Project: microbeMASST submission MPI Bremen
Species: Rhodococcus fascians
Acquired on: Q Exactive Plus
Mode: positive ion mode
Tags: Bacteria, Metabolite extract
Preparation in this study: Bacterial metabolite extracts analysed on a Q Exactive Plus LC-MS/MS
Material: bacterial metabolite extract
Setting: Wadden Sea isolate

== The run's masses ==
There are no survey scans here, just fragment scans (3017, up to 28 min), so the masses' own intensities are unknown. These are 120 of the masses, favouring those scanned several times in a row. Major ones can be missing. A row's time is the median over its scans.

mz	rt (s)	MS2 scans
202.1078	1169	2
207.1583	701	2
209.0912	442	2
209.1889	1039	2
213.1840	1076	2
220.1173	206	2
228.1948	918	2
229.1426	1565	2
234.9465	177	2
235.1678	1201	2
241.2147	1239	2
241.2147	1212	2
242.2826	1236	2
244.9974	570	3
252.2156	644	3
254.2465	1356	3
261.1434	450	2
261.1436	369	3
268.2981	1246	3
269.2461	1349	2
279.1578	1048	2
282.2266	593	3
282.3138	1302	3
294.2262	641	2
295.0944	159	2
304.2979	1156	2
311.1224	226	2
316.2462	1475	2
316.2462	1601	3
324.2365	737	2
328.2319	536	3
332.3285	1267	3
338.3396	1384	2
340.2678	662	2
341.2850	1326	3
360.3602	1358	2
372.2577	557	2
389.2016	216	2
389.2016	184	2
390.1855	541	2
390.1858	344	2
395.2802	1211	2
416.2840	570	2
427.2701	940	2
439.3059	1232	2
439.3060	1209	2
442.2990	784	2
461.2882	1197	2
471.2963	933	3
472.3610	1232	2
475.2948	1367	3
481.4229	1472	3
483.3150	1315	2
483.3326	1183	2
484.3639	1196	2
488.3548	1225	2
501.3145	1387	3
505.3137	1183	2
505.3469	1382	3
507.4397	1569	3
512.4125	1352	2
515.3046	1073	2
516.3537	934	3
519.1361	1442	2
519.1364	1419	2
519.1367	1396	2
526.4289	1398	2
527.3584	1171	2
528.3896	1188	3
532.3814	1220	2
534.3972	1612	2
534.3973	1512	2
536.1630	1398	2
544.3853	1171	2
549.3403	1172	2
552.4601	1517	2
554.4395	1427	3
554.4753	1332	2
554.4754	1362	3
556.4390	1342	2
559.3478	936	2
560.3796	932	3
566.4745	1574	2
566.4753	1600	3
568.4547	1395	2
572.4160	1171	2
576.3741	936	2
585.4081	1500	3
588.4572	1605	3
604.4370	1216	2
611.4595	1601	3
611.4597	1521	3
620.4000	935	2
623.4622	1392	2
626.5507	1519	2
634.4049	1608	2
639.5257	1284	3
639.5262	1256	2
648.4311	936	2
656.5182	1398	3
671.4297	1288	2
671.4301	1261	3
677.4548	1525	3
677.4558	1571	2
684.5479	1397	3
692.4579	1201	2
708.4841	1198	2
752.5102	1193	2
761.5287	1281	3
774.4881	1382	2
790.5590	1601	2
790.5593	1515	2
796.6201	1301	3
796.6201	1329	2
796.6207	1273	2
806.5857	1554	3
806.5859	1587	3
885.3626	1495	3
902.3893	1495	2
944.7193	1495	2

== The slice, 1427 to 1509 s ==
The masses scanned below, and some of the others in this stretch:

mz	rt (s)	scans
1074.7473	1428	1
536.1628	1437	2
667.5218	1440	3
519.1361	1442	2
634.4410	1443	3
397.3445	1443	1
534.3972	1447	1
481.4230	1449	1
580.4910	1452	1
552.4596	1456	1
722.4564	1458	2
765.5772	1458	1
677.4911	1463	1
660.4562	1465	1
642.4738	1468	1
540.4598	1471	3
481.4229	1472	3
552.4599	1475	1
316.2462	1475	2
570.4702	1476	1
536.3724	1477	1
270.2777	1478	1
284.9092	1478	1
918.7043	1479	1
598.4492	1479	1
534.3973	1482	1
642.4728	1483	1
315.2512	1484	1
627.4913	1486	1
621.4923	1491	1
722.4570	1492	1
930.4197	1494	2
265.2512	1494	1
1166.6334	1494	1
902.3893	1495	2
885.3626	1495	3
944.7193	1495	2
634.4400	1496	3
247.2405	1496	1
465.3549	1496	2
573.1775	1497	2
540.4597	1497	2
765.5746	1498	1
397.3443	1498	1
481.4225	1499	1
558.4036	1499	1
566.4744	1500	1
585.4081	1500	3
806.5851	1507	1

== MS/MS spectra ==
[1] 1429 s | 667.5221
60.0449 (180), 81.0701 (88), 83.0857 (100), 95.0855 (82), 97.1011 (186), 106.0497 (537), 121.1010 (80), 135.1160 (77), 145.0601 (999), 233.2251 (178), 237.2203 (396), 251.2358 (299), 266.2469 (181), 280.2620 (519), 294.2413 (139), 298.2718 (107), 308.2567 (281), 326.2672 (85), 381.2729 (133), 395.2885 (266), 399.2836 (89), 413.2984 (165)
Likely formula C38H70N2O7 ([M+H]+, ion C38H71N2O7+).
Fragment ions:
m/z 399.2836 C21H39N2O5+
m/z 395.2885 C22H39N2O4+
m/z 381.2729 C21H37N2O4+
m/z 326.2672 C19H36NO3+
m/z 308.2567 C19H34NO2+
m/z 294.2413 C18H32NO2+
m/z 280.2620 C18H34NO+
m/z 266.2469 C17H32NO+
m/z 251.2358 C17H31O+
m/z 237.2203 C16H29O+
m/z 233.2251 C17H29+
m/z 145.0601 C5H9N2O3+
m/z 135.1160 C10H15+
m/z 121.1010 C9H13+
m/z 106.0497 C3H8NO3+
m/z 97.1011 C7H13+
m/z 95.0855 C7H11+
m/z 83.0857 C6H11+
m/z 81.0701 C6H9+
m/z 60.0449 C2H6NO+
Structure candidates for C38H70N2O7 [M+H]+, most likely first:
CCCCCCC=CCCCCCCCC(=O)OC(CCCCCCCC)CCCCCCCC(=O)NCC(=O)NC(CO)C(=O)O, p=11%
CC(C)CCCCCCCCC=CCCC(=O)OC(CCCCCCCCCCCC(C)C)CC(=O)NCC(=O)NC(CO)C(=O)O (in silico), p=3%
other, p=86%

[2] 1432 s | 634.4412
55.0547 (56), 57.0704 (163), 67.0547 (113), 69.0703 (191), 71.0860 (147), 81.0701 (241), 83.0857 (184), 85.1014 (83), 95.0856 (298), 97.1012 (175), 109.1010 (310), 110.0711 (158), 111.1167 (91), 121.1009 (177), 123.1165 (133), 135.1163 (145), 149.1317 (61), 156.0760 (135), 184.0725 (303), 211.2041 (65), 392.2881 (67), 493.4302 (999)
The ion is C33H65NO8P+.
Fragment ions:
m/z 184.0725 C5H15NO4P+
m/z 149.1317 C11H17+
m/z 135.1163 C10H15+
m/z 121.1009 C9H13+
m/z 111.1167 C8H15+
m/z 109.1010 C8H13+
m/z 97.1012 C7H13+
m/z 95.0856 C7H11+
m/z 85.1014 C6H13+
m/z 83.0857 C6H11+
m/z 81.0701 C6H9+
m/z 71.0860 C5H11+
m/z 69.0703 C5H9+
m/z 67.0547 C5H7+
m/z 57.0704 C4H9+
m/z 55.0547 C4H7+

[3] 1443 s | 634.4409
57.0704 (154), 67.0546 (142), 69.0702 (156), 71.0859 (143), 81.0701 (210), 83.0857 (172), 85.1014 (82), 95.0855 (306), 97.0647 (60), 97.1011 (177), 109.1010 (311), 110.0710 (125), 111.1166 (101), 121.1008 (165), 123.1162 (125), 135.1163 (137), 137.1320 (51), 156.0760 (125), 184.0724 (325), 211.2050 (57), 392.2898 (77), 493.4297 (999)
The ion is C33H65NO8P+. Class: Glycerophospholipids.
Fragment ions:
m/z 211.2050 C14H27O+
m/z 184.0724 C5H15NO4P+
m/z 137.1320 C10H17+
m/z 135.1163 C10H15+
m/z 121.1008 C9H13+
m/z 111.1166 C8H15+
m/z 109.1010 C8H13+
m/z 97.1011 C7H13+
m/z 97.0647 C6H9O+
m/z 95.0855 C7H11+
m/z 85.1014 C6H13+
m/z 83.0857 C6H11+
m/z 81.0701 C6H9+
m/z 71.0859 C5H11+
m/z 69.0702 C5H9+
m/z 67.0546 C5H7+
m/z 57.0704 C4H9+

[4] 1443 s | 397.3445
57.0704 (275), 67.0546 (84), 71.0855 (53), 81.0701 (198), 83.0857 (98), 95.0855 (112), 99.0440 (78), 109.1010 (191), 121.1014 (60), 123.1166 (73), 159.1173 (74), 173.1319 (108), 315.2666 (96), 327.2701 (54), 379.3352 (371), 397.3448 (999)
The ion is C28H45O+.
Fragment ions:
m/z 397.3448 C28H45O+ (precursor)
m/z 379.3352 C28H43+ (loss of H2O)
m/z 315.2666 C22H35O+ (loss of C6H10)
m/z 173.1319 C13H17+
m/z 159.1173 C12H15+
m/z 121.1014 C9H13+
m/z 109.1010 C8H13+
m/z 95.0855 C7H11+
m/z 83.0857 C6H11+
m/z 81.0701 C6H9+
m/z 71.0855 C5H11+
m/z 67.0546 C5H7+
m/z 57.0704 C4H9+

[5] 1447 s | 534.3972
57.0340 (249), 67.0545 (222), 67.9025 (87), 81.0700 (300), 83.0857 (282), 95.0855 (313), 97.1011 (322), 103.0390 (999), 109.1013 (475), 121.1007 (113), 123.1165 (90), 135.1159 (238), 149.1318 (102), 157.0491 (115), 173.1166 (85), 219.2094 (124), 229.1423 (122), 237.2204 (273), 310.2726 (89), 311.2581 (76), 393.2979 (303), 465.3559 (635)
Best ion formula, uncertain: C28H56NO8+.
Fragment ions:
m/z 311.2581 C19H35O3+
m/z 310.2726 C19H36NO2+
m/z 237.2204 C16H29O+
m/z 229.1423 C12H21O4+
m/z 219.2094 C16H27+
m/z 173.1166 C9H17O3+
m/z 157.0491 C7H9O4+
m/z 149.1318 C11H17+
m/z 135.1159 C10H15+
m/z 121.1007 C9H13+
m/z 109.1013 C8H13+
m/z 103.0390 C4H7O3+
m/z 97.1011 C7H13+
m/z 95.0855 C7H11+
m/z 83.0857 C6H11+
m/z 81.0700 C6H9+
m/z 67.0545 C5H7+
m/z 57.0340 C3H5O+

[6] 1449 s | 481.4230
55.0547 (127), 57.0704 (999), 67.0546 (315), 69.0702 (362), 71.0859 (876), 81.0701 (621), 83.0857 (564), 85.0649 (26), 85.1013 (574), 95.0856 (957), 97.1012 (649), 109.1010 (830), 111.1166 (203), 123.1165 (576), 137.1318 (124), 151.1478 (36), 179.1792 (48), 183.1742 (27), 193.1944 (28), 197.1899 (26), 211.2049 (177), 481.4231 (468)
The ion is C30H57O4+.
Fragment ions:
m/z 481.4231 C30H57O4+ (precursor)
m/z 211.2049 C14H27O+
m/z 179.1792 C13H23+
m/z 137.1318 C10H17+
m/z 111.1166 C8H15+
m/z 109.1010 C8H13+
m/z 97.1012 C7H13+
m/z 95.0856 C7H11+
m/z 85.1013 C6H13+
m/z 83.0857 C6H11+
m/z 81.0701 C6H9+
m/z 71.0859 C5H11+
m/z 69.0702 C5H9+
m/z 67.0546 C5H7+
m/z 57.0704 C4H9+
m/z 55.0547 C4H7+

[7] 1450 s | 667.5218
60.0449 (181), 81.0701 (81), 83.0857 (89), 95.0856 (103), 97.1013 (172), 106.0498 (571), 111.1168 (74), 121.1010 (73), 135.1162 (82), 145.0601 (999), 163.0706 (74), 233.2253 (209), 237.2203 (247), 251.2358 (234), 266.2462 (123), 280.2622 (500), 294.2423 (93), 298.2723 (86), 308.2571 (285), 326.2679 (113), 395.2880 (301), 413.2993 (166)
Likely formula C38H70N2O7 ([M+H]+, ion C38H71N2O7+).
Fragment ions:
m/z 413.2993 C22H41N2O5+
m/z 326.2679 C19H36NO3+
m/z 308.2571 C19H34NO2+
m/z 298.2723 C18H36NO2+
m/z 294.2423 C18H32NO2+
m/z 280.2622 C18H34NO+
m/z 251.2358 C17H31O+
m/z 237.2203 C16H29O+
m/z 233.2253 C17H29+
m/z 163.0706 C5H11N2O4+
m/z 145.0601 C5H9N2O3+
m/z 135.1162 C10H15+
m/z 121.1010 C9H13+
m/z 111.1168 C8H15+
m/z 106.0498 C3H8NO3+
m/z 97.1013 C7H13+
m/z 95.0856 C7H11+
m/z 83.0857 C6H11+
m/z 81.0701 C6H9+
m/z 60.0449 C2H6NO+
Structure candidates for C38H70N2O7 [M+H]+, most likely first:
CCCCCCC=CCCCCCCCC(=O)OC(CCCCCCCC)CCCCCCCC(=O)NCC(=O)NC(CO)C(=O)O, p=11%
CC(C)CCCCCCCCC=CCCC(=O)OC(CCCCCCCCCCCC(C)C)CC(=O)NCC(=O)NC(CO)C(=O)O (in silico), p=3%
other, p=86%

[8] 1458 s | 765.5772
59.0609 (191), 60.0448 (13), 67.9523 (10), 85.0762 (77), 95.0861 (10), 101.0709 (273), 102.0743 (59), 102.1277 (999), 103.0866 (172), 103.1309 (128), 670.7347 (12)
By mass alone: 103.0866 C4H11N2O+, 102.1277 C6H16N+, 101.0709 C4H9N2O+, 85.0762 C4H9N2+, 59.0609 C2H7N2+.

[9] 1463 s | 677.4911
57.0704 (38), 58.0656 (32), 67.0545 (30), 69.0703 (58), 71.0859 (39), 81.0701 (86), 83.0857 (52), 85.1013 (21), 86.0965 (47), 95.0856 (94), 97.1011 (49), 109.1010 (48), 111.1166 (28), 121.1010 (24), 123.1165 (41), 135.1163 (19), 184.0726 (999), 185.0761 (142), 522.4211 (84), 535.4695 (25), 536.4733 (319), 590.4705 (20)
Best ion formula, uncertain: C36H71NO8P+. The selected precursor is its M+1 isotope peak.

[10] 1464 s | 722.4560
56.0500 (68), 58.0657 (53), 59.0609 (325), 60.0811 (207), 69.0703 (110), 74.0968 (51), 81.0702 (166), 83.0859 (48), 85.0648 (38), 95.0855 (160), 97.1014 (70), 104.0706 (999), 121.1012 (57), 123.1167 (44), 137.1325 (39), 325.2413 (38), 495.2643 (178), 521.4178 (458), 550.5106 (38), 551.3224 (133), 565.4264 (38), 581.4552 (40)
By mass alone: 121.1012 C9H13+, 104.0706 C4H10NO2+, 97.1014 C7H13+, 95.0855 C7H11+, 81.0702 C6H9+, 74.0968 C4H12N+, 69.0703 C5H9+, 60.0811 C3H10N+, 59.0609 C2H7N2+, 58.0657 C3H8N+, 56.0500 C3H6N+.

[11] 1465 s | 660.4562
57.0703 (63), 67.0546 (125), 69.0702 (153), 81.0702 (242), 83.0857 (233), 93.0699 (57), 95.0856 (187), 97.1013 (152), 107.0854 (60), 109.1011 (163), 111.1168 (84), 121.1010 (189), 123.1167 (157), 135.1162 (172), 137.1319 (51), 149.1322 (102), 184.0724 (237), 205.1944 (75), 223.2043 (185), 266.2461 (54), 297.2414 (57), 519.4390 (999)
The ion is C35H67NO8P+.
Fragment ions:
m/z 519.4390 C33H59O4+
m/z 297.2414 C18H33O3+
m/z 223.2043 C15H27O+
m/z 205.1944 C15H25+
m/z 184.0724 C5H15NO4P+
m/z 149.1322 C11H17+
m/z 137.1319 C10H17+
m/z 135.1162 C10H15+
m/z 121.1010 C9H13+
m/z 111.1168 C8H15+
m/z 109.1011 C8H13+
m/z 107.0854 C8H11+
m/z 97.1013 C7H13+
m/z 95.0856 C7H11+
m/z 93.0699 C7H9+
m/z 83.0857 C6H11+
m/z 81.0702 C6H9+
m/z 69.0702 C5H9+
m/z 67.0546 C5H7+
m/z 57.0703 C4H9+

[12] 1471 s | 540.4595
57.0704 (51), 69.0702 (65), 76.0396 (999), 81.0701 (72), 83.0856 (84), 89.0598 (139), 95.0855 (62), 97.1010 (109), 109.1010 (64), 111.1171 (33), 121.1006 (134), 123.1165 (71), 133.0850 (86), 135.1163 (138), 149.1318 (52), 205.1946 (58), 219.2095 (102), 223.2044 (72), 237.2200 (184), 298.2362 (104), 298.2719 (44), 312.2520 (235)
The ion is C32H62NO5+.
Fragment ions:
m/z 312.2520 C18H34NO3+
m/z 298.2362 C17H32NO3+
m/z 237.2200 C16H29O+
m/z 223.2044 C15H27O+
m/z 219.2095 C16H27+
m/z 205.1946 C15H25+
m/z 149.1318 C11H17+
m/z 135.1163 C10H15+
m/z 121.1006 C9H13+
m/z 109.1010 C8H13+
m/z 97.1010 C7H13+
m/z 95.0855 C7H11+
m/z 83.0856 C6H11+
m/z 81.0701 C6H9+
m/z 76.0396 C2H6NO2+
m/z 69.0702 C5H9+
m/z 57.0704 C4H9+

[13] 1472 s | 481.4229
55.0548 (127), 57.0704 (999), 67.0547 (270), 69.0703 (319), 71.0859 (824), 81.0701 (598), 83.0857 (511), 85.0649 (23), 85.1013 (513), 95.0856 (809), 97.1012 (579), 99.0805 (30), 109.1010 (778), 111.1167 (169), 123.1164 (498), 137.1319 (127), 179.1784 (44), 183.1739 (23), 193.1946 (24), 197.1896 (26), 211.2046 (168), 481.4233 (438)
The ion is C30H57O4+. Class: Glycerolipids.
Fragment ions:
m/z 481.4233 C30H57O4+ (precursor)
m/z 211.2046 C14H27O+
m/z 179.1784 C13H23+
m/z 137.1319 C10H17+
m/z 111.1167 C8H15+
m/z 109.1010 C8H13+
m/z 97.1012 C7H13+
m/z 95.0856 C7H11+
m/z 85.1013 C6H13+
m/z 83.0857 C6H11+
m/z 81.0701 C6H9+
m/z 71.0859 C5H11+
m/z 69.0703 C5H9+
m/z 67.0547 C5H7+
m/z 57.0704 C4H9+
m/z 55.0548 C4H7+

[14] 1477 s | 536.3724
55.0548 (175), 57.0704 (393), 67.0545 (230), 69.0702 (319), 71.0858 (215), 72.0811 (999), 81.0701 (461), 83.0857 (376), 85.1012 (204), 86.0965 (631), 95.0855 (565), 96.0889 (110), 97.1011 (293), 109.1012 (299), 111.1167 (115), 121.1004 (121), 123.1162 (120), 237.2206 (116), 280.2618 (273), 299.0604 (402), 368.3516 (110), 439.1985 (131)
By mass alone: 121.1004 C9H13+, 111.1167 C8H15+, 109.1012 C8H13+, 97.1011 C7H13+, 95.0855 C7H11+, 86.0965 C5H12N+, 85.1012 C6H13+, 83.0857 C6H11+, 81.0701 C6H9+, 72.0811 C4H10N+, 71.0858 C5H11+, 69.0702 C5H9+, 67.0545 C5H7+, 57.0704 C4H9+, 55.0548 C4H7+.

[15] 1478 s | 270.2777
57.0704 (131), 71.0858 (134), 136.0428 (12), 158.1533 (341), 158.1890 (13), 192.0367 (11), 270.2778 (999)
The ion is C17H36NO+.
Fragment ions:
m/z 270.2778 C17H36NO+ (precursor)
m/z 158.1533 C9H20NO+
m/z 71.0858 C5H11+
m/z 57.0704 C4H9+

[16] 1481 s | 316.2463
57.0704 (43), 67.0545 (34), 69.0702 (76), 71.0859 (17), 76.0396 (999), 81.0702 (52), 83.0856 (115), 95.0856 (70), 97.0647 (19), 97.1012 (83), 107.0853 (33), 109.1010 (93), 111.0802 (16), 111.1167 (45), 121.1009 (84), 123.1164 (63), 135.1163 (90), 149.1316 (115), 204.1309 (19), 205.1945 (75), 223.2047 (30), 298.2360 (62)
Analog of 3-hydroxytetradecanoyl glycine (CCCCCCCCCCCC(O)CC(=O)NCC(=O)O); mass difference +14.0157, +CH2. That gives C17H33NO4 ([M+H]+). Probably one more CH2 (methylated form or homolog); the site is not known.
Fragment ions:
m/z 298.2360 C17H32NO3+ (loss of H2O)
m/z 223.2047 C15H27O+ (loss of C2H7NO3)
m/z 205.1945 C15H25+
m/z 149.1316 C11H17+
m/z 135.1163 C10H15+
m/z 121.1009 C9H13+
m/z 111.1167 C8H15+
m/z 111.0802 C7H11O+
m/z 109.1010 C8H13+
m/z 107.0853 C8H11+
m/z 97.1012 C7H13+
m/z 97.0647 C6H9O+
m/z 95.0856 C7H11+
m/z 83.0856 C6H11+
m/z 81.0702 C6H9+
m/z 76.0396 C2H6NO2+
m/z 71.0859 C5H11+
m/z 69.0702 C5H9+
m/z 67.0545 C5H7+
m/z 57.0704 C4H9+

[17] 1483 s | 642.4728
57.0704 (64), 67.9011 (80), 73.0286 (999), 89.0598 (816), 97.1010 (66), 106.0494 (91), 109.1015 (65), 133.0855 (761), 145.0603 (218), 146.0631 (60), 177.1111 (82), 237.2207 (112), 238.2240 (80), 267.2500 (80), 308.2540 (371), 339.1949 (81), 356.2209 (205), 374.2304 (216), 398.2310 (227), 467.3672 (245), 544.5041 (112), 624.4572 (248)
Likely formula C34H69NO6S ([M+Na]+, ion C34H69NNaO6S+). Another ion of the same compound would help confirm this.
Fragment ions:
m/z 544.5041 C34H67NNaO2+ (loss of H2O4S)
m/z 356.2209 C17H35NNaO3S+
m/z 237.2207 C16H29O+
m/z 109.1015 C8H13+
m/z 106.0494 C3H8NO3+
m/z 97.1010 C7H13+
m/z 73.0286 C3H5O2+
m/z 57.0704 C4H9+

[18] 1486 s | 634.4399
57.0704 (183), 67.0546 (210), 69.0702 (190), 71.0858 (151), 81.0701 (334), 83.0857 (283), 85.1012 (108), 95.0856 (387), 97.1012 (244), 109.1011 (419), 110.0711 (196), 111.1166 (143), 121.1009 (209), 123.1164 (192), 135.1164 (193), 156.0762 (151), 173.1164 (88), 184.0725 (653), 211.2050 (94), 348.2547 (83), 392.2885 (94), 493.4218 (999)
The ion is C33H65NO8P+. Class: Glycerophospholipids.
Fragment ions:
m/z 211.2050 C14H27O+
m/z 184.0725 C5H15NO4P+
m/z 173.1164 C9H17O3+
m/z 135.1164 C10H15+
m/z 121.1009 C9H13+
m/z 111.1166 C8H15+
m/z 109.1011 C8H13+
m/z 97.1012 C7H13+
m/z 95.0856 C7H11+
m/z 85.1012 C6H13+
m/z 83.0857 C6H11+
m/z 81.0701 C6H9+
m/z 71.0858 C5H11+
m/z 69.0702 C5H9+
m/z 67.0546 C5H7+
m/z 57.0704 C4H9+

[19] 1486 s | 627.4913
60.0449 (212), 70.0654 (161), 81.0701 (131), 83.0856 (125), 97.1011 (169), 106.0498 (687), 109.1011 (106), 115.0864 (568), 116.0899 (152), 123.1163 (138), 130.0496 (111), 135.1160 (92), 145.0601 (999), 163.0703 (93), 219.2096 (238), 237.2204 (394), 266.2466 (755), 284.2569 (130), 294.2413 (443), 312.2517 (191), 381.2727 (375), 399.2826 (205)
Likely formula C35H66N2O7 ([M+H]+, ion C35H67N2O7+). Class: Carboxylic acids and derivatives.
Fragment ions:
m/z 381.2727 C21H37N2O4+
m/z 312.2517 C18H34NO3+
m/z 294.2413 C18H32NO2+
m/z 284.2569 C17H34NO2+
m/z 266.2466 C17H32NO+
m/z 237.2204 C16H29O+
m/z 219.2096 C16H27+
m/z 163.0703 C5H11N2O4+
m/z 145.0601 C5H9N2O3+
m/z 135.1160 C10H15+
m/z 130.0496 C5H8NO3+
m/z 115.0864 C5H11N2O+
m/z 109.1011 C8H13+
m/z 106.0498 C3H8NO3+
m/z 97.1011 C7H13+
m/z 83.0856 C6H11+
m/z 81.0701 C6H9+
m/z 70.0654 C4H8N+
m/z 60.0449 C2H6NO+
Structure candidates for C35H66N2O7 [M+H]+, most likely first:
NAGlySer 14:0/16:0, CCCCCCCCCCCCCC(=O)OC(CCCCCCCC)CCCCCCC(=O)NCC(=O)NC(CO)C(=O)O, p=9%
CC(C)CCCCCCCCCCC(=O)OC(CCCCCCCCCCC(C)C)CC(=O)NCC(=O)NC(CO)C(=O)O (in silico), p=5%
CCCCCCCCCCCCCC(=O)OC(CCCCCCCCCCCCC)CC(=O)NCC(=O)NC(CO)C(=O)O (in silico), p=3%
other, p=83%

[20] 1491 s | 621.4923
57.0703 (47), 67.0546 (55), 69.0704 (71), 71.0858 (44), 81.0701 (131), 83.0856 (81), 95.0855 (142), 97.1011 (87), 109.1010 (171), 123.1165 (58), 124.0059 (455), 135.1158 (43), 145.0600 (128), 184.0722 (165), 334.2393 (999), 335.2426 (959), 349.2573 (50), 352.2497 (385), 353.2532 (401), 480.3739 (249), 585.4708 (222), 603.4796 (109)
Best ion formula, uncertain: C34H70NO6S+. The selected precursor is its M+1 isotope peak.

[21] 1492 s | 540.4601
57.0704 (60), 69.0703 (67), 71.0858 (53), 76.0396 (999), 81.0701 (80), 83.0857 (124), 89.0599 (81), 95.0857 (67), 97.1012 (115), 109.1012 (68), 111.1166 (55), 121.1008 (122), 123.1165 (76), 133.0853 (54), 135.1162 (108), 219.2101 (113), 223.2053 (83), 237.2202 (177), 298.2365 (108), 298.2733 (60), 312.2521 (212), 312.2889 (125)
The ion is C32H62NO5+.
Fragment ions:
m/z 312.2889 C19H38NO2+
m/z 312.2521 C18H34NO3+
m/z 298.2733 C18H36NO2+
m/z 298.2365 C17H32NO3+
m/z 237.2202 C16H29O+
m/z 223.2053 C15H27O+
m/z 219.2101 C16H27+
m/z 135.1162 C10H15+
m/z 121.1008 C9H13+
m/z 111.1166 C8H15+
m/z 109.1012 C8H13+
m/z 97.1012 C7H13+
m/z 95.0857 C7H11+
m/z 83.0857 C6H11+
m/z 81.0701 C6H9+
m/z 76.0396 C2H6NO2+
m/z 71.0858 C5H11+
m/z 69.0703 C5H9+
m/z 57.0704 C4H9+

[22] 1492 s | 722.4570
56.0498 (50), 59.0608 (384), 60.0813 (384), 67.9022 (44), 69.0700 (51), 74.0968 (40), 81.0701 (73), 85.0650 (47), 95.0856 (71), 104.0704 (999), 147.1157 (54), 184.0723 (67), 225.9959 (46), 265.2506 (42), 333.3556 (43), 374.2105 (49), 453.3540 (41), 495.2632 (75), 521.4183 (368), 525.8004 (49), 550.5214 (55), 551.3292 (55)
By mass alone: 104.0704 C4H10NO2+, 95.0856 C7H11+, 81.0701 C6H9+, 69.0700 C5H9+, 60.0813 C3H10N+, 59.0608 C2H7N2+, 56.0498 C3H6N+.

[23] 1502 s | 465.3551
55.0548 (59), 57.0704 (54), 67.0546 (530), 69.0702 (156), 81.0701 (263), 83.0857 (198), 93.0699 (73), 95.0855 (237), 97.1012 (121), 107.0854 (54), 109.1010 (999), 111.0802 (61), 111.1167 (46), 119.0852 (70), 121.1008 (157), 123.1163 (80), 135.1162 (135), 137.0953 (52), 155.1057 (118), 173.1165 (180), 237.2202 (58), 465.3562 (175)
Best ion formula, uncertain: C28H49O5+. Possibly formed in the source.
Fragment ions:
m/z 465.3562 C28H49O5+ (precursor)
m/z 237.2202 C16H29O+
m/z 173.1165 C9H17O3+
m/z 155.1057 C9H15O2+
m/z 137.0953 C9H13O+
m/z 135.1162 C10H15+
m/z 121.1008 C9H13+
m/z 119.0852 C9H11+
m/z 111.1167 C8H15+
m/z 111.0802 C7H11O+
m/z 109.1010 C8H13+
m/z 107.0854 C8H11+
m/z 97.1012 C7H13+
m/z 95.0855 C7H11+
m/z 93.0699 C7H9+
m/z 83.0857 C6H11+
m/z 81.0701 C6H9+
m/z 69.0702 C5H9+
m/z 67.0546 C5H7+
m/z 57.0704 C4H9+
m/z 55.0548 C4H7+

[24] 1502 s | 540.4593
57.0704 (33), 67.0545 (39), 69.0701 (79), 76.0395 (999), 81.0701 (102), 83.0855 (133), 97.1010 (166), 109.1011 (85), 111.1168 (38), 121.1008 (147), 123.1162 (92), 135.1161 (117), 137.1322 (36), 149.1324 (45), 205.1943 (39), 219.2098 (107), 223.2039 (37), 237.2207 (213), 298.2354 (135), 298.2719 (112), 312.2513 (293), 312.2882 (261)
Likely formula C32H61NO5 ([M+H]+, ion C32H62NO5+).
Fragment ions:
m/z 312.2882 C19H38NO2+
m/z 237.2207 C16H29O+
m/z 219.2098 C16H27+
m/z 149.1324 C11H17+
m/z 135.1161 C10H15+
m/z 121.1008 C9H13+
m/z 109.1011 C8H13+
m/z 97.1010 C7H13+
m/z 83.0855 C6H11+
m/z 81.0701 C6H9+
m/z 76.0395 C2H6NO2+
m/z 69.0701 C5H9+

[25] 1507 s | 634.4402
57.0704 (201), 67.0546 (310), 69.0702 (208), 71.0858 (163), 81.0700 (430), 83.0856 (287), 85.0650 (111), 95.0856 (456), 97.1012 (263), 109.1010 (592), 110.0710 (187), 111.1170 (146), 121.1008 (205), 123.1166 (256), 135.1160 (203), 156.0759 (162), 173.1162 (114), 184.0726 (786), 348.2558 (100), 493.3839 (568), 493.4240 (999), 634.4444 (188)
The ion is C33H65NO8P+.
Fragment ions:
m/z 634.4444 C33H65NO8P+ (precursor)
m/z 493.4240 C31H57O4+
m/z 184.0726 C5H15NO4P+
m/z 173.1162 C9H17O3+
m/z 135.1160 C10H15+
m/z 121.1008 C9H13+
m/z 111.1170 C8H15+
m/z 109.1010 C8H13+
m/z 97.1012 C7H13+
m/z 95.0856 C7H11+
m/z 85.0650 C5H9O+
m/z 83.0856 C6H11+
m/z 81.0700 C6H9+
m/z 71.0858 C5H11+
m/z 69.0702 C5H9+
m/z 67.0546 C5H7+
m/z 57.0704 C4H9+

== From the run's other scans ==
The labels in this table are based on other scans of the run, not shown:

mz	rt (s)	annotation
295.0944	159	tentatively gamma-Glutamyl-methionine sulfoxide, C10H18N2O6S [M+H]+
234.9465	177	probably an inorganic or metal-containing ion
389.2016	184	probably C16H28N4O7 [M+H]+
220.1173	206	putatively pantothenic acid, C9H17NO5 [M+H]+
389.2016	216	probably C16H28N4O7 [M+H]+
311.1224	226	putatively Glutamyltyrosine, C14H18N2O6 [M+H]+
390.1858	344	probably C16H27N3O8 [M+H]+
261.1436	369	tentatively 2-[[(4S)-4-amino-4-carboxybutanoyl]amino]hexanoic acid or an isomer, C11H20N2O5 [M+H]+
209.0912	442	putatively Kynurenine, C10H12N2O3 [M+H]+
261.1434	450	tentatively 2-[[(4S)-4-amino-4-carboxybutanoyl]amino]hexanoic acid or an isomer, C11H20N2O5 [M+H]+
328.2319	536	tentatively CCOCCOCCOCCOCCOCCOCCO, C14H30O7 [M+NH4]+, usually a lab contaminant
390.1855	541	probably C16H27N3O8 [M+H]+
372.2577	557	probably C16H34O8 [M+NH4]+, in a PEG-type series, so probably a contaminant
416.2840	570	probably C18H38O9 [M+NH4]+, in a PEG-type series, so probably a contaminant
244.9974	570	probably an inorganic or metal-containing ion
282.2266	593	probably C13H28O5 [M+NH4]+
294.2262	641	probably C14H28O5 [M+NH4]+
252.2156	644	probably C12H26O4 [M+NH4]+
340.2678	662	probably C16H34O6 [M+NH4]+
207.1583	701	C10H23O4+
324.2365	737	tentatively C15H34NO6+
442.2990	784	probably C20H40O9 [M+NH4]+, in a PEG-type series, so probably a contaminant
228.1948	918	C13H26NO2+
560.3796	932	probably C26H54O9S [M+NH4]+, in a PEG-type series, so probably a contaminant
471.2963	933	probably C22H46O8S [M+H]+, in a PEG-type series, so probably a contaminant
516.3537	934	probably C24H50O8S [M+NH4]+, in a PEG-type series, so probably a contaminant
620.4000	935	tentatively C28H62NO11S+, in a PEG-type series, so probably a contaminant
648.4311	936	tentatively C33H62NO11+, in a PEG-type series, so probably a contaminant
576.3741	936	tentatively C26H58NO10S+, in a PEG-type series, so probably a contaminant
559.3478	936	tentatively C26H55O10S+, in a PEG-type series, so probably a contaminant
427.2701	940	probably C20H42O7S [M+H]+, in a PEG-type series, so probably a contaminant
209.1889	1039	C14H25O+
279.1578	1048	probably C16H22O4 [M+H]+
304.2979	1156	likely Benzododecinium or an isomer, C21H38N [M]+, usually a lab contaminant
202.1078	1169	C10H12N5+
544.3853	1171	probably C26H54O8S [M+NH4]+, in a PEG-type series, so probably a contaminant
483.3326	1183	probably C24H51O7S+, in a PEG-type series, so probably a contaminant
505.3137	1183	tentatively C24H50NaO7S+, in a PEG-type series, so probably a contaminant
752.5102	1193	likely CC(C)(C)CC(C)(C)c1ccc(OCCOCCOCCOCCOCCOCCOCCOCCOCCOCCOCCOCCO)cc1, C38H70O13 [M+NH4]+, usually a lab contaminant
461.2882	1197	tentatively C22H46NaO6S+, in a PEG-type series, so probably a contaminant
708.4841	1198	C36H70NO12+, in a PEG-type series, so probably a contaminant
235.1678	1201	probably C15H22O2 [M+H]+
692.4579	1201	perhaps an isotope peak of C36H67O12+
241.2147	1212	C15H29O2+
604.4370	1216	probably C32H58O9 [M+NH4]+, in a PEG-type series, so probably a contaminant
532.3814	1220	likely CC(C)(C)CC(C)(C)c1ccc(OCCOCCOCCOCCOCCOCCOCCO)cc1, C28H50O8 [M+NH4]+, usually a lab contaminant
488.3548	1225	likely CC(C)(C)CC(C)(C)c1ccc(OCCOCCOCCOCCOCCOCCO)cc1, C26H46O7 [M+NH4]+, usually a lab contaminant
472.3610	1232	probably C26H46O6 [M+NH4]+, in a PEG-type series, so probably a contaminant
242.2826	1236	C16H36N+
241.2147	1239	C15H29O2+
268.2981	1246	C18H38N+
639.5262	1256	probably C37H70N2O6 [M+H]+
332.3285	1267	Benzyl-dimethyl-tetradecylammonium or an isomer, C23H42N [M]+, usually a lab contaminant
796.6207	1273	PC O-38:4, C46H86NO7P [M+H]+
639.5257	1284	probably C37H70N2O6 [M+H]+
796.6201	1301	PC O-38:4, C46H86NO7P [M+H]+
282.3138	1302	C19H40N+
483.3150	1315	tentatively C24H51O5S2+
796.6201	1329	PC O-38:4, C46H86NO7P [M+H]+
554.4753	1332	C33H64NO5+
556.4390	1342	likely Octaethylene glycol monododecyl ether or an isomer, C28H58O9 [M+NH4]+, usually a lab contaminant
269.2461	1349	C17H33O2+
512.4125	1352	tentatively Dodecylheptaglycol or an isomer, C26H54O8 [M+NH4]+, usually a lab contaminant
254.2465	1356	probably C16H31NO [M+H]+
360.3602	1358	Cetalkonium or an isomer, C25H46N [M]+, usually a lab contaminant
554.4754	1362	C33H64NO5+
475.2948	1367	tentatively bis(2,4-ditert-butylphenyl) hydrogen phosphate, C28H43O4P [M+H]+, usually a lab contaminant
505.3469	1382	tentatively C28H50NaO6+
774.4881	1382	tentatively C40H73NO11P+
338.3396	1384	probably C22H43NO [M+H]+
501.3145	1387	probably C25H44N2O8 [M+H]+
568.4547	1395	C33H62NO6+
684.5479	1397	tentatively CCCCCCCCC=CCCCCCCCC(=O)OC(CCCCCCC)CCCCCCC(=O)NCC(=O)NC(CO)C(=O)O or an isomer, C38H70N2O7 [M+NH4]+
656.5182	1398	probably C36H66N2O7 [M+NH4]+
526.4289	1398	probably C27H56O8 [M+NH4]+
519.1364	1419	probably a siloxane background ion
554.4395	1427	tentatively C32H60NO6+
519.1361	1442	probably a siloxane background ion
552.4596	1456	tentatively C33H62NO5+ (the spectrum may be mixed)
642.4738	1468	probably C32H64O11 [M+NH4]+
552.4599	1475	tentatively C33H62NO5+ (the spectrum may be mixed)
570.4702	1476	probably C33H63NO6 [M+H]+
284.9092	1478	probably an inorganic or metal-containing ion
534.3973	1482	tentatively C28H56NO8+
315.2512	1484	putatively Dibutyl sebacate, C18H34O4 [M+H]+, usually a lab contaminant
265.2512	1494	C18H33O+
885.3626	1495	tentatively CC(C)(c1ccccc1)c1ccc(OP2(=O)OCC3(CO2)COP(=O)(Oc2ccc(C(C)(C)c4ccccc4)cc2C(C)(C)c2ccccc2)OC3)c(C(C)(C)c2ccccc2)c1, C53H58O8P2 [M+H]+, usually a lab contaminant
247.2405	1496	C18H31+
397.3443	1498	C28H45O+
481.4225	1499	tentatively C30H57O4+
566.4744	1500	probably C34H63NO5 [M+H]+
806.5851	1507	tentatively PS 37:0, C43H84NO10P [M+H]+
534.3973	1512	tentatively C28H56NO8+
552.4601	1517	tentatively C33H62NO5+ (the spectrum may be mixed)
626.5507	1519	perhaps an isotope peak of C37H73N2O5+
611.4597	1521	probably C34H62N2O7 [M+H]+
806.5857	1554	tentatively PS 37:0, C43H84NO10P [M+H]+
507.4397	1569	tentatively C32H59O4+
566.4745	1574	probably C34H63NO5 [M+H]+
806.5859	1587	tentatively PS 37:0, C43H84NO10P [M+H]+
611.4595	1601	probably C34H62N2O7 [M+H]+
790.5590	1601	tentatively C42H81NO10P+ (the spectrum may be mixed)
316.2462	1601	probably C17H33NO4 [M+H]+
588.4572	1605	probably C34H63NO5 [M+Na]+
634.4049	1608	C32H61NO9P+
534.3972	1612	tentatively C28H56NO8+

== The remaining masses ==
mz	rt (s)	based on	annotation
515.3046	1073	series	probably an ethoxylated polymer, one of a series with steps of C2H4O
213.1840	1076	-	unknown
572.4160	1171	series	probably an ethoxylated polymer, one of a series with steps of C2H4O
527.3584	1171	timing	probably [M+H]+ of the molecule that gives 544.3853 (C26H54O8S), in a PEG-type series, so probably a contaminant
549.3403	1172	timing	probably [M+Na]+ of the molecule that gives 544.3853 (C26H54O8S), in a PEG-type series, so probably a contaminant
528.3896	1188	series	probably an ethoxylated polymer, one of a series with steps of C2H4O
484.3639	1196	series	probably an ethoxylated polymer, one of a series with steps of C2H4O
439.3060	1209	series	probably an ethoxylated polymer, one of a series with steps of C2H4O
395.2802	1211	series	probably an ethoxylated polymer, one of a series with steps of C2H4O
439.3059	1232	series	probably an ethoxylated polymer, one of a series with steps of C2H4O
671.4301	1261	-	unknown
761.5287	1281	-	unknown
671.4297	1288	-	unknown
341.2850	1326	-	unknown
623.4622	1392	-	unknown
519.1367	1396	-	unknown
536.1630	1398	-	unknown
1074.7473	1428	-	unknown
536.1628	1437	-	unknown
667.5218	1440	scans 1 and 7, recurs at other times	probably C38H70N2O7 [M+H]+ (perhaps background, or a peak's tail)
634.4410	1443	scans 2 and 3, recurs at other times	C33H65NO8P+ (perhaps background, or a peak's tail)
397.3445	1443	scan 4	C28H45O+
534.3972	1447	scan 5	tentatively C28H56NO8+
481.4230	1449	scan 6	C30H57O4+
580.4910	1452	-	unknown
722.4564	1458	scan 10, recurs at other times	unknown (perhaps background, or a peak's tail)
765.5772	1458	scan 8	unknown
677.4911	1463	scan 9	perhaps an isotope peak of C36H71NO8P+
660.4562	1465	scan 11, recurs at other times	C35H67NO8P+ (perhaps background, or a peak's tail)
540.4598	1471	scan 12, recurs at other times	C32H62NO5+ (perhaps background, or a peak's tail)
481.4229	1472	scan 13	C30H57O4+
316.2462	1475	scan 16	probably C17H33NO4 [M+H]+
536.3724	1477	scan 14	unknown
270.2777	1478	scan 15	C17H36NO+
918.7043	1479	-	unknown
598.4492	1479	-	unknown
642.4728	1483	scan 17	probably C34H69NO6S [M+Na]+
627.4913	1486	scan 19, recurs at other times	probably C35H66N2O7 [M+H]+ (perhaps background, or a peak's tail)
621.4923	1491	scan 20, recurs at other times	perhaps an isotope peak of C34H70NO6S+ (perhaps background, or a peak's tail)
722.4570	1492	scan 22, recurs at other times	unknown (perhaps background, or a peak's tail)
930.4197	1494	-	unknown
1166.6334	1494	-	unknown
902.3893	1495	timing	probably [M+NH4]+ of the molecule that gives 885.3626 (C53H58O8P2), usually a lab contaminant
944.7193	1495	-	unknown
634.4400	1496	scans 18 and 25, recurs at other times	C33H65NO8P+ (perhaps background, or a peak's tail)
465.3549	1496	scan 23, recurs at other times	tentatively C28H49O5+ (perhaps background, or a peak's tail)
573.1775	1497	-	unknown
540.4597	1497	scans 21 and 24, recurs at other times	probably C32H61NO5 [M+H]+ (perhaps background, or a peak's tail)
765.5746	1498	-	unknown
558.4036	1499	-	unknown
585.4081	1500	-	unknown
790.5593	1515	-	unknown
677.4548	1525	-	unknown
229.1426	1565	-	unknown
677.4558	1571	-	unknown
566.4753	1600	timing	probably [M+H]+ of the molecule that gives 588.4572 (C34H63NO5)

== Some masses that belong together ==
- At 1171 s, 3 masses probably come from one molecule, C26H54O8S, in a PEG-type series, so probably a contaminant: 544.3853 [M+NH4]+, 527.3584 [M+H]+ and 549.3403 [M+Na]+.
- At 1495 s, 2 masses probably come from one molecule, tentatively CC(C)(c1ccccc1)c1ccc(OP2(=O)OCC3(CO2)COP(=O)(Oc2ccc(C(C)(C)c4ccccc4)cc2C(C)(C)c2ccccc2)OC3)c(C(C)(C)c2ccccc2)c1 (C53H58O8P2), usually a lab contaminant: 885.3626 [M+H]+ and 902.3893 [M+NH4]+.
- At 1605 s, 2 masses probably come from one molecule, C34H63NO5: 588.4572 [M+Na]+ and 566.4753 [M+H]+.